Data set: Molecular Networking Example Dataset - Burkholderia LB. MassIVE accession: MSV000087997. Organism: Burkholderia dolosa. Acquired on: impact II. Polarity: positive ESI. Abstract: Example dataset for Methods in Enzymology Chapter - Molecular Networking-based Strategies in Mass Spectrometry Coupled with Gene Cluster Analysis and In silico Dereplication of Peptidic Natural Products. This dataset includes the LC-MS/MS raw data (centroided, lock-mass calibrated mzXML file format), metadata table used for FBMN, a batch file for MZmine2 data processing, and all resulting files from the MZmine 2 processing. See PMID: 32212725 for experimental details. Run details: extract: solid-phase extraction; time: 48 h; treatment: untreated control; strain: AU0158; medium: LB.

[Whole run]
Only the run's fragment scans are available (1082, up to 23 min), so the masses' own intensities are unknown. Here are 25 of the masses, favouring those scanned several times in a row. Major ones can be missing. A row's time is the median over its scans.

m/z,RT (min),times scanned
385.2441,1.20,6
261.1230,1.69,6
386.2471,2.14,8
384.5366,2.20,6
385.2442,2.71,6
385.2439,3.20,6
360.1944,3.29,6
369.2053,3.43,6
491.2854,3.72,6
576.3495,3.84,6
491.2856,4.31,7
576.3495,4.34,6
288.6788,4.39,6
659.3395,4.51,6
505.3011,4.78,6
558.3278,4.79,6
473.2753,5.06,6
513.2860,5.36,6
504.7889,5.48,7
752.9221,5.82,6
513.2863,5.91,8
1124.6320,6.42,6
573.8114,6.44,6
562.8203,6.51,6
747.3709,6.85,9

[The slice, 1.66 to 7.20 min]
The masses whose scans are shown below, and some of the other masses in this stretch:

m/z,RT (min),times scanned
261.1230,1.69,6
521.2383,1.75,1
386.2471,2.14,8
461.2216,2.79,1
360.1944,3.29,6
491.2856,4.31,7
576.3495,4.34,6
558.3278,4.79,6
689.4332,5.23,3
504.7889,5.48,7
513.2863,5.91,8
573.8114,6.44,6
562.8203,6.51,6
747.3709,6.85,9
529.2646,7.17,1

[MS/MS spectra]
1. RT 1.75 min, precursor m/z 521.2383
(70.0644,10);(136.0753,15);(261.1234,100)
Composition C28H33N4O6+; not identified further. A better scan would help confirm this.
Peak assignments: 261.1234: C14H17N2O3+; 136.0753: C8H10NO+; 70.0644: C4H8N+

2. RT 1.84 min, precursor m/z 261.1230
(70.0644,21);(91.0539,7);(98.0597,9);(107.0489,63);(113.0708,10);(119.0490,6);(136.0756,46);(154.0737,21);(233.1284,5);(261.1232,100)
Level 2: cyclo(tyrosyl-prolyl) | C14H16N2O3 | [M+H]+ | c1cc(O)ccc1CC1N=C(O)C2CCCN2C1=O. Class: Organic acids and derivatives > Carboxylic acids and derivatives.
Peak assignments: 261.1232: precursor; 233.1284: C13H17N2O2+ loss of CO; 154.0737: C7H10N2O2+•; 136.0756: C8H10NO+ tyrosine immonium; 119.0490: C8H7O+; 113.0708: C5H9N2O+; 107.0489: C7H7O+ hydroxybenzyl; 98.0597: C5H8NO+; 91.0539: C7H7+ benzyl/tropylium; 70.0644: C4H8N+ pyrrolinium (proline/pyrrolidine immonium)

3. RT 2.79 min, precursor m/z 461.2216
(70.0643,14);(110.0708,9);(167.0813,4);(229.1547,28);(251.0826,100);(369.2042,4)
By mass alone: 110.0708 C5H8N3+. Formula candidates: C23H33N4O4S+, score 0.24. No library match.

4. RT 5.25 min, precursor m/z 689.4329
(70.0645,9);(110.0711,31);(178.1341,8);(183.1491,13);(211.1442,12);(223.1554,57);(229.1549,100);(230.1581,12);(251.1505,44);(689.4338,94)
[M+H]+ of C34H56N8O7; a weak lead is CC(C)CC(NC(=O)C1CCCN1C(=O)C(CC(C)C)NC(=O)C1CCCN1C(=O)C(CC(C)C)NC(=O)C(N)Cc1cnc[nH]1)C(=O)O or something close to it.
Chance of each structure for C34H56N8O7 [M+H]+: 0.31 CC(C)CC(NC(=O)C1CCCN1C(=O)C(CC(C)C)NC(=O)C1CCCN1C(=O)C(CC(C)C)NC(=O)C(N)Cc1cnc[nH]1)C(=O)O; 0.04 CC(C)CC(N)C(=O)NC(Cc1cnc[nH]1)C(=O)NC(CC(C)C)C(=O)N1CCCC1C(=O)NC(CC(C)C)C(=O)N1CCCC1C(=O)O; 0.65 not listed
Peak assignments: 689.4338: precursor; 251.1505: C12H19N4O2+; 229.1549: C11H21N2O3+; 223.1554: C11H19N4O+; 211.1442: C11H19N2O2+; 183.1491: C10H19N2O+; 178.1341: C10H16N3+; 110.0711: C5H8N3+; 70.0645: C4H8N+

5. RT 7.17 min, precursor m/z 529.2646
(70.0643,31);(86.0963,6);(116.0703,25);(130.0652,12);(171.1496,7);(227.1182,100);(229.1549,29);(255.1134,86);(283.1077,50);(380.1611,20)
Best ion formula, uncertain: C27H37N4O7+. This ion alone may not settle the call.
Peak assignments: 380.1611: C21H22N3O4+; 283.1077: C16H15N2O3+; 255.1134: C15H15N2O2+; 229.1549: C11H21N2O3+; 227.1182: C14H15N2O+; 171.1496: C9H19N2O+; 130.0652: C9H8N+; 116.0703: C5H10NO2+; 86.0963: C5H12N+; 70.0643: C4H8N+

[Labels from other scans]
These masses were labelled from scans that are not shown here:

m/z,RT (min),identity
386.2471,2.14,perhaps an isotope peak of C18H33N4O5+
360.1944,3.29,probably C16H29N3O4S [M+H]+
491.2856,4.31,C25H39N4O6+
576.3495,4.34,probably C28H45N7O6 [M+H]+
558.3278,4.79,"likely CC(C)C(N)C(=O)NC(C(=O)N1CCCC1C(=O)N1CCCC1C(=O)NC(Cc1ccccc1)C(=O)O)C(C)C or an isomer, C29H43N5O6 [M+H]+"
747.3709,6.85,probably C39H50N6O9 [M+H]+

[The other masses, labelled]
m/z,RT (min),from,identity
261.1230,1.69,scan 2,"putatively cyclo(tyrosyl-prolyl), C14H16N2O3 [M+H]+"
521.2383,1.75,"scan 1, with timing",probably [2M+H]+ of the molecule that gives 261.1230 (putatively cyclo(tyrosyl-prolyl))
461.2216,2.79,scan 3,unlabelled
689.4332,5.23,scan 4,"tentatively CC(C)CC(NC(=O)C1CCCN1C(=O)C(CC(C)C)NC(=O)C1CCCN1C(=O)C(CC(C)C)NC(=O)C(N)Cc1cnc[nH]1)C(=O)O or an isomer, C34H56N8O7 [M+H]+"
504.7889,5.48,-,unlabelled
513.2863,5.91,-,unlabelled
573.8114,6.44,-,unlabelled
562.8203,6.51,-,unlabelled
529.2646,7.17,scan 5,tentatively C27H37N4O7+

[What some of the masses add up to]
- At 1.69 min, 2 masses probably come from one molecule, putatively cyclo(tyrosyl-prolyl) (C14H16N2O3): 261.1230 [M+H]+ and 521.2383 [2M+H]+.